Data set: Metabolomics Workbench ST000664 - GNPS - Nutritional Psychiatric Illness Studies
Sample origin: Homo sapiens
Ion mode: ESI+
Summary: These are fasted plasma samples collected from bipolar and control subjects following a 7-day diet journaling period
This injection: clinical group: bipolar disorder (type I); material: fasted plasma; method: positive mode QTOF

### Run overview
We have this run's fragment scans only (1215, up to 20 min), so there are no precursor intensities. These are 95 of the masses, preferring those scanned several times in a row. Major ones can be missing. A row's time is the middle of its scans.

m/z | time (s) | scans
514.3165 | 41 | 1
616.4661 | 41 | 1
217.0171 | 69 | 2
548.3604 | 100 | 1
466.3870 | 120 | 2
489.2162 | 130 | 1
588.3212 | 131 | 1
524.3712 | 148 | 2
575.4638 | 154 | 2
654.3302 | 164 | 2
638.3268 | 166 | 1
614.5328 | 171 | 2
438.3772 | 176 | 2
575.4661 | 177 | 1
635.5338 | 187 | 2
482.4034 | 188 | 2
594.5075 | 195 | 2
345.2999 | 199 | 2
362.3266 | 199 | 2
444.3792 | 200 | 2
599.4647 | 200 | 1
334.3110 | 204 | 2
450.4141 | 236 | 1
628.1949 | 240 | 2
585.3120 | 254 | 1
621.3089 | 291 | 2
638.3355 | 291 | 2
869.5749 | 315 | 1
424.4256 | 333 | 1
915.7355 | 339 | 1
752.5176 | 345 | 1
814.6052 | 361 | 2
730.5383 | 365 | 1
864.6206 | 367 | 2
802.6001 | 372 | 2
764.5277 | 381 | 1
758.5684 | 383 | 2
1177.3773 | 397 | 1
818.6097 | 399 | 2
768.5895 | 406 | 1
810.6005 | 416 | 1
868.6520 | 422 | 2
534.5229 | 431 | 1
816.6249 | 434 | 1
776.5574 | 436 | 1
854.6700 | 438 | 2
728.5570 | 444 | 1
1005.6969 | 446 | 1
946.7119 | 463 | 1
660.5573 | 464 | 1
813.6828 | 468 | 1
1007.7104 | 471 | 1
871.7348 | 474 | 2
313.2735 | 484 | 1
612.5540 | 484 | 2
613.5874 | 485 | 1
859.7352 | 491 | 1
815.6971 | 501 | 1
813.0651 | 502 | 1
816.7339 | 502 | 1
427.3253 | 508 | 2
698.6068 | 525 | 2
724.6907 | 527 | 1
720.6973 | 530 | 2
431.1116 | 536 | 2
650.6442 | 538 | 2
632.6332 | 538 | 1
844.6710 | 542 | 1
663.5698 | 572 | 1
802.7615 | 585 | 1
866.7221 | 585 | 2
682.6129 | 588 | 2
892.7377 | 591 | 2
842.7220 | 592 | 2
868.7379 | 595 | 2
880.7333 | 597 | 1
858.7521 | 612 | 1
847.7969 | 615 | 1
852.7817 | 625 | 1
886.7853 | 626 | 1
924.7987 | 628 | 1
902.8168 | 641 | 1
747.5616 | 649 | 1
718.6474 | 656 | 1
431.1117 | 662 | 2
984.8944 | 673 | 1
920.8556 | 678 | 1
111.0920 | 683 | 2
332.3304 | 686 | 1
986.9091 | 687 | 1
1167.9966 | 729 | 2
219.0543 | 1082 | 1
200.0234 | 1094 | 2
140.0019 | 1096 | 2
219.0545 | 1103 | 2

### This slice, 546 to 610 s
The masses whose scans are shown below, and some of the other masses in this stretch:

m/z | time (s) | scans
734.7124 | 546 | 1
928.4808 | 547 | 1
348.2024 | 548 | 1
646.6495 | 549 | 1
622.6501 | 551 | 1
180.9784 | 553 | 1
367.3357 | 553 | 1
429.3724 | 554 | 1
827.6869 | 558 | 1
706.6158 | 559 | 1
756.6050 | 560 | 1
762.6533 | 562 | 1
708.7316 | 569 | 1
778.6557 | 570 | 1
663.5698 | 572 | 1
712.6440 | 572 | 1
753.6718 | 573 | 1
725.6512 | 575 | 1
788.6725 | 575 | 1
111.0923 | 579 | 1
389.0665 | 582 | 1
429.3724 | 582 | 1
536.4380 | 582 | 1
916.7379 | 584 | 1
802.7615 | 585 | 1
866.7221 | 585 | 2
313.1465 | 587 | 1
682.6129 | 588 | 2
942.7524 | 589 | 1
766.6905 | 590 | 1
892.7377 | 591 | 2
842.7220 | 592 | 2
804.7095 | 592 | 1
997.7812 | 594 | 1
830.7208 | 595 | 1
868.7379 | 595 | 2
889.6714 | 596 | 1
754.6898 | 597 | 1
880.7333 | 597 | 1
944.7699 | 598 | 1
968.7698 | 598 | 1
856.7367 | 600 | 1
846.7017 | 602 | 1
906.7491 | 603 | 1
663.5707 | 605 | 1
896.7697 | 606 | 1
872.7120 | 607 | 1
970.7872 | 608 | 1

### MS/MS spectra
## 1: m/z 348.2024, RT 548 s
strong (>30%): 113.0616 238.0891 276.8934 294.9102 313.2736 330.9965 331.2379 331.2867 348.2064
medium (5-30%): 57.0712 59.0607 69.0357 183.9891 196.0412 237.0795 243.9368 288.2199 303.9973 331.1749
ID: Small ions: 59.0607 C2H7N2+, 57.0712 C4H9+.

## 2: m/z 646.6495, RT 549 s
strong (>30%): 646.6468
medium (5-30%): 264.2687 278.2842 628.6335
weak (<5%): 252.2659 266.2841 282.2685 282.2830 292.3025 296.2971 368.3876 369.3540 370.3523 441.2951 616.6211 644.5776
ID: The ion is C43H84NO2+. Estimated probability 0.99. Likely class: Sphingolipids.
Peak assignments: 264.2687 C18H34N+ | 266.2841 C18H36N+ | 278.2842 C19H36N+ | 292.3025 C20H38N+ | 296.2971 C19H38NO+ | 646.6468 precursor

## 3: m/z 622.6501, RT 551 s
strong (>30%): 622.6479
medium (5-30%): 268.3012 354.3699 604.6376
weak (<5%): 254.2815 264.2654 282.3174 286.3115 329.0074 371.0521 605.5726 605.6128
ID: C41H84NO2+; most likely C41H83NO2 as [M+H]+. No structure assigned. Estimated probability 0.98.
Chance of each structure for C41H83NO2 [M+H]+: 0.19 CCCCCCCCCCCCCCCCCCCCCCC(=O)NC(C)C(O)CCCCCCCCCCCCCCC (in silico) | 0.81 other
Peak assignments: 268.3012 C18H38N+ | 282.3174 C19H40N+ | 286.3115 C18H40NO+ | 604.6376 C41H82NO+ (loss of H2O) | 622.6479 precursor

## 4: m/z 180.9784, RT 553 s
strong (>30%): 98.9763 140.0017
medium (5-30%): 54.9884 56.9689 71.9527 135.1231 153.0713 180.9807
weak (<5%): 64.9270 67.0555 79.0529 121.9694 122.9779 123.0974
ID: Likely inorganic or metal-containing ion. Estimated probability 0.80.

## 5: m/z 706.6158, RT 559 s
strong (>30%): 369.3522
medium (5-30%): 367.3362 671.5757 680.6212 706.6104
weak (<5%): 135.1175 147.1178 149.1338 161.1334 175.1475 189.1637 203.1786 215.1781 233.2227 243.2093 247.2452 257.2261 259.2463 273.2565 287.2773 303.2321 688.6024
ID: Lipid CE 20:4;O (C47H76O3, [M+NH4]+); chains and positions are not fixed. Estimated probability 0.99.
Peak assignments: 303.2321 C20H31O2+ | 367.3362 C27H43+ | 369.3522 C27H45+ | 671.5757 C47H75O2+ (loss of H2O + NH3) | 706.6104 precursor

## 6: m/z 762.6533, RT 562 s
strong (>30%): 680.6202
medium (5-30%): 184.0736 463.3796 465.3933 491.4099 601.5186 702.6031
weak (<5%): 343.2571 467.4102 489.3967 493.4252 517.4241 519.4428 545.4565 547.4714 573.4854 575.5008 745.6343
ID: The ion is C47H88NO6+. Estimated probability 0.98.
Peak assignments: 463.3796 C29H51O4+ | 465.3933 C29H53O4+ | 491.4099 C31H55O4+ | 601.5186 C39H69O4+ (loss of C8H19NO2) | 680.6202 C42H82NO5+ (loss of C5H6O) | 702.6031 C44H80NO5+ (loss of C3H8O)

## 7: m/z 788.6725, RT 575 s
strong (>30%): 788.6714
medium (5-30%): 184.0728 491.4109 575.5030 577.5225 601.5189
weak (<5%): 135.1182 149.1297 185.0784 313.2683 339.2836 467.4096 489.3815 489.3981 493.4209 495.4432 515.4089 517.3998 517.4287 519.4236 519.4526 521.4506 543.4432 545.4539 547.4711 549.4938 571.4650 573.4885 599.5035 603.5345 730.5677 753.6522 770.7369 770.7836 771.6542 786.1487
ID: [M+NH4]+ of TG 46:4, C49H86O6 (rule-based lipid annotation). Sum composition; the individual chains are not resolved.
Peak assignments: 467.4096 C29H55O4+ | 489.3981 C31H53O4+ | 491.4109 C31H55O4+ | 495.4432 C31H59O4+ | 515.4089 C33H55O4+ | 517.4287 C33H57O4+ | 543.4432 C35H59O4+ | 547.4711 C35H63O4+ | 573.4885 C37H65O4+ | 575.5030 C37H67O4+ | 577.5225 C37H69O4+ | 601.5189 C39H69O4+ (loss of C10H21NO2) | 603.5345 C39H71O4+ (loss of C10H19NO2) | 771.6542 C49H87O6+ (loss of NH3) | 788.6714 precursor

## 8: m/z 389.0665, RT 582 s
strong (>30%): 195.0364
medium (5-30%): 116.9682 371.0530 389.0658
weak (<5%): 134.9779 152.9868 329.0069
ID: The ion at 195.0364 would be the monomer if this is a proton-bound dimer. Tentative formulas, best first: C13H18N4O6PS+ 0.17.

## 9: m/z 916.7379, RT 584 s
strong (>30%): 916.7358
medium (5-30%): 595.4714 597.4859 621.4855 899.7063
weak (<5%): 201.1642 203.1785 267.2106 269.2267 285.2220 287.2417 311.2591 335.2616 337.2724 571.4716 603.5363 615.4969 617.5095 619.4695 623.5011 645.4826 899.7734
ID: The ion is C59H98NO6+. Estimated probability 0.99.
Peak assignments: 201.1642 C15H21+ | 267.2106 C20H27+ | 269.2267 C20H29+ | 285.2220 C20H29O+ | 311.2591 C19H35O3+ | 571.4716 C37H63O4+ | 595.4714 C39H63O4+ | 597.4859 C39H65O4+ | 603.5363 C39H71O4+ | 615.4969 C39H67O5+ | 621.4855 C41H65O4+ | 623.5011 C41H67O4+ | 916.7358 precursor

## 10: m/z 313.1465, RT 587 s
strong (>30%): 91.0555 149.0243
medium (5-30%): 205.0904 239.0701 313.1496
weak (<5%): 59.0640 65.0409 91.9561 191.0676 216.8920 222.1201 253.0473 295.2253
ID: Small ions: 91.0555 C7H7+. Tentative formulas, best first: C16H25O4S+ 0.23.

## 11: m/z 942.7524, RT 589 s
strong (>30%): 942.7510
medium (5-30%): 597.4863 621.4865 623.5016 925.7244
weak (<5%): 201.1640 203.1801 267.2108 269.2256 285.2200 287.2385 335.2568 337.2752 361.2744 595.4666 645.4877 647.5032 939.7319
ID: The ion is C61H100NO6+. Estimated probability 1.00.
Peak assignments: 201.1640 C15H21+ | 203.1801 C15H23+ | 267.2108 C20H27+ | 269.2256 C20H29+ | 287.2385 C20H31O+ | 335.2568 C21H35O3+ | 337.2752 C21H37O3+ | 597.4863 C39H65O4+ | 621.4865 C41H65O4+ | 623.5016 C41H67O4+ | 645.4877 C43H65O4+ | 647.5032 C43H67O4+ | 942.7510 precursor

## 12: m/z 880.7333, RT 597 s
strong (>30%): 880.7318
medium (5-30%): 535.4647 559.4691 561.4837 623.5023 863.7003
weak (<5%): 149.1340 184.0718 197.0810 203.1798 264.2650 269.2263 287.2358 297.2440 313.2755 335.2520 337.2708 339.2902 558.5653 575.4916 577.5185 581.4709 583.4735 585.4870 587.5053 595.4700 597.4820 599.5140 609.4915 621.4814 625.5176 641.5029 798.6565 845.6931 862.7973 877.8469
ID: Precursor ion composition C56H98NO6+; no structure assigned.
Peak assignments: 149.1340 C11H17+ | 197.0810 C10H13O4+ | 203.1798 C15H23+ | 269.2263 C20H29+ | 297.2440 C18H33O3+ | 313.2755 C19H37O3+ | 339.2902 C21H39O3+ | 535.4647 C33H61NO4+• | 558.5653 C38H72NO+ | 575.4916 C36H65NO4+• | 577.5185 C37H69O4+ | 583.4735 C38H63O4+ | 585.4870 C38H65O4+ | 587.5053 C38H67O4+ | 595.4700 C39H63O4+ | 609.4915 C40H65O4+ | 621.4814 C40H63NO4+• | 623.5023 C41H67O4+ | 625.5176 C41H69O4+ | 798.6565 C54H86O4+• | 880.7318 precursor

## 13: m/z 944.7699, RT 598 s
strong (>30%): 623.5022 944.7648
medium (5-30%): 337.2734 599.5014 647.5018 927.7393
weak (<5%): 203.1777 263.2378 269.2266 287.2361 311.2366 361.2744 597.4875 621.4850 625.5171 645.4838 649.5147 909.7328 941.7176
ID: Level 4: C61H102NO6+.
Peak assignments: 269.2266 C20H29+ | 287.2361 C20H31O+ | 337.2734 C21H37O3+ | 597.4875 C39H65O4+ | 599.5014 C39H67O4+ | 623.5022 C41H67O4+ | 625.5171 C41H69O4+ | 647.5018 C43H67O4+ | 944.7648 precursor

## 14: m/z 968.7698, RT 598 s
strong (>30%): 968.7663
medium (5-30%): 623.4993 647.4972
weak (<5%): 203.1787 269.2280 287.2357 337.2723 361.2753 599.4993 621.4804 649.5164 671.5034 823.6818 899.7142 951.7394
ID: The ion is C63H102NO6+.

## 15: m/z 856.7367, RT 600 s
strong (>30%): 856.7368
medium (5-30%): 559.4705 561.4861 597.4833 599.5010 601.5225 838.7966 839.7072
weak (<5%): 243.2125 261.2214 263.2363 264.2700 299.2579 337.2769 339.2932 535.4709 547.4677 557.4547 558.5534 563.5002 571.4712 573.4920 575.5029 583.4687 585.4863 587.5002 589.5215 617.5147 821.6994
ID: The ion is C54H98NO6+. Estimated probability 1.00. Likely class: Glycerolipids.
Peak assignments: 243.2125 C18H27+ | 261.2214 C18H29O+ | 264.2700 C18H34N+ | 299.2579 C18H35O3+ | 535.4709 C34H63O4+ | 557.4547 C36H61O4+ | 559.4705 C36H63O4+ | 561.4861 C36H65O4+ | 571.4712 C37H63O4+ | 573.4920 C37H65O4+ | 575.5029 C37H67O4+ | 585.4863 C38H65O4+ | 601.5225 C39H69O4+ | 617.5147 C39H69O5+ | 821.6994 C54H93O5+ (loss of H2O + NH3) | 856.7368 precursor

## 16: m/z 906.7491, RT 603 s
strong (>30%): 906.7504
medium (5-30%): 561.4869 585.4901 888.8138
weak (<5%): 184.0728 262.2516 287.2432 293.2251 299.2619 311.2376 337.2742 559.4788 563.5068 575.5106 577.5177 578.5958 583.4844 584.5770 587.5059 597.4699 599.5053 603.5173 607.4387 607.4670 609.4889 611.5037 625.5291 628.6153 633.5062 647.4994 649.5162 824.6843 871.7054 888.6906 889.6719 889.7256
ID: [M+NH4]+ of TG 55:8, C58H96O6 (rule-based lipid annotation).
Peak assignments: 311.2376 C22H31O+ | 337.2742 C21H37O3+ | 561.4869 C36H65O4+ | 563.5068 C36H67O4+ | 577.5177 C37H69O4+ | 584.5770 C40H74NO+ | 585.4901 C38H65O4+ | 587.5059 C38H67O4+ | 599.5053 C39H67O4+ | 603.5173 C42H67O2+ | 607.4387 C39H59O5+ | 609.4889 C40H65O4+ | 611.5037 C40H67O4+ | 824.6843 C52H90NO6+ (loss of C6H10) | 889.7256 C58H97O6+ (loss of NH3) | 906.7504 precursor

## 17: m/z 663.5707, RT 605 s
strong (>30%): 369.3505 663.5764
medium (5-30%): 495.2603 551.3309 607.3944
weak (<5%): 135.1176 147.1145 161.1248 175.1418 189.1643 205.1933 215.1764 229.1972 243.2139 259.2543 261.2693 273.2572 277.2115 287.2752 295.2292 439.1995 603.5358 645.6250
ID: C45H75O3+; most likely C45H74O3 as [M+H]+. No structure assigned. Estimated probability 0.94. Likely class: Steroids and steroid derivatives.
Peak assignments: 295.2292 C18H31O3+ | 369.3505 C27H45+ | 663.5764 precursor

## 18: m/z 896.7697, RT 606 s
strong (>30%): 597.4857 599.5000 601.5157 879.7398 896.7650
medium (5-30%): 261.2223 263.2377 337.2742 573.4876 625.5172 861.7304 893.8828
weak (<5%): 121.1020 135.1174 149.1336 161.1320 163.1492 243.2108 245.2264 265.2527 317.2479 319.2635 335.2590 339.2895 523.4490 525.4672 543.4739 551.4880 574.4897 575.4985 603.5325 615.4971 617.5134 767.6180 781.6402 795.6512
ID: The ion is best explained as C57H102NO6+.
Peak assignments: 261.2223 C18H29O+ | 263.2377 C18H31O+ | 337.2742 C21H37O3+ | 573.4876 C37H65O4+ | 597.4857 C39H65O4+ | 625.5172 C41H69O4+ | 861.7304 C57H97O5+ (loss of H2O + NH3) | 896.7650 precursor

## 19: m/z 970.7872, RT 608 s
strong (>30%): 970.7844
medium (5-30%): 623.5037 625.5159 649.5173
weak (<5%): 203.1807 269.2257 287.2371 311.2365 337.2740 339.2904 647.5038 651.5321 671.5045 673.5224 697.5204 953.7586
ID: Lipid: TG 60:11 (C63H100O6, [M+NH4]+).
Peak assignments: 203.1807 C15H23+ | 269.2257 C20H29+ | 287.2371 C20H31O+ | 311.2365 C22H31O+ | 337.2740 C21H37O3+ | 339.2904 C21H39O3+ | 623.5037 C41H67O4+ | 647.5038 C43H67O4+ | 649.5173 C43H69O4+ | 671.5045 C45H67O4+ | 673.5224 C45H69O4+ | 697.5204 C47H69O4+ | 953.7586 C63H101O6+ (loss of NH3) | 970.7844 precursor

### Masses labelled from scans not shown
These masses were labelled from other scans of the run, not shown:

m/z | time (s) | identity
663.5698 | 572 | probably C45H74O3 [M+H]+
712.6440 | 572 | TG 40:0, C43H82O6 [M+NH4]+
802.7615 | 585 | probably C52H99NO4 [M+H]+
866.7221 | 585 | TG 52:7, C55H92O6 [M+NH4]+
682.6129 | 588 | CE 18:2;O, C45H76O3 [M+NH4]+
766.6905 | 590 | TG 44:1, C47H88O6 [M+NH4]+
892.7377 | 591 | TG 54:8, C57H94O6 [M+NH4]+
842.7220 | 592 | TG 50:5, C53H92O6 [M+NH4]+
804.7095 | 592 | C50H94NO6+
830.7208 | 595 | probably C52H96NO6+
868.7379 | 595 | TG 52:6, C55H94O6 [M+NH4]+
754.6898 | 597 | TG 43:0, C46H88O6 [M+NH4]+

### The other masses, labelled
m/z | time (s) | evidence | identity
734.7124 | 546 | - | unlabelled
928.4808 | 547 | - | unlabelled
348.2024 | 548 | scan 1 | unlabelled
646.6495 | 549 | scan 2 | C43H84NO2+
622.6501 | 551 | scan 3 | probably C41H83NO2 [M+H]+
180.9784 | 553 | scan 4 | probably an inorganic or metal-containing ion
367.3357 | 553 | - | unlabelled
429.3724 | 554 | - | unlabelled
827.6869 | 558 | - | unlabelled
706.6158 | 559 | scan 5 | CE 20:4;O, C47H76O3 [M+NH4]+
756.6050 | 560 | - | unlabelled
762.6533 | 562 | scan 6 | C47H88NO6+
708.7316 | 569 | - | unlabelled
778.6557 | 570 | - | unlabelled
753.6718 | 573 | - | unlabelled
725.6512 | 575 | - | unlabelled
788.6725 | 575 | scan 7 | TG 46:4, C49H86O6 [M+NH4]+
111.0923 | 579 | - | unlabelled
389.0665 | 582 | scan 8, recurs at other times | unlabelled (perhaps background, or a peak's tail)
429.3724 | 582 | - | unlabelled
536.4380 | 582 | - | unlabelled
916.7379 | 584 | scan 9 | C59H98NO6+
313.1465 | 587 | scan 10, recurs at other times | unlabelled (perhaps background, or a peak's tail)
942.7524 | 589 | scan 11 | C61H100NO6+
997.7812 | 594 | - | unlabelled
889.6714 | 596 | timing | probably [M+K]+ of the molecule that gives 868.7379 (TG 52:6)
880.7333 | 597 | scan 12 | C56H98NO6+
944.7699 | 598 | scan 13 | C61H102NO6+
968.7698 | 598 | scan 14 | probably C63H102NO6+
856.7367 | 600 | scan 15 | C54H98NO6+
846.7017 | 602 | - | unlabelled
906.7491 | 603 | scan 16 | TG 55:8, C58H96O6 [M+NH4]+
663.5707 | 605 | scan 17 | probably C45H74O3 [M+H]+
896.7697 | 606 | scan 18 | C57H102NO6+
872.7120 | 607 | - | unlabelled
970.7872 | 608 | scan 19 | TG 60:11, C63H100O6 [M+NH4]+

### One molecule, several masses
- At 595 s, 2 masses probably come from one molecule, TG 52:6 (C55H94O6): 868.7379 [M+NH4]+ and 889.6714 [M+K]+.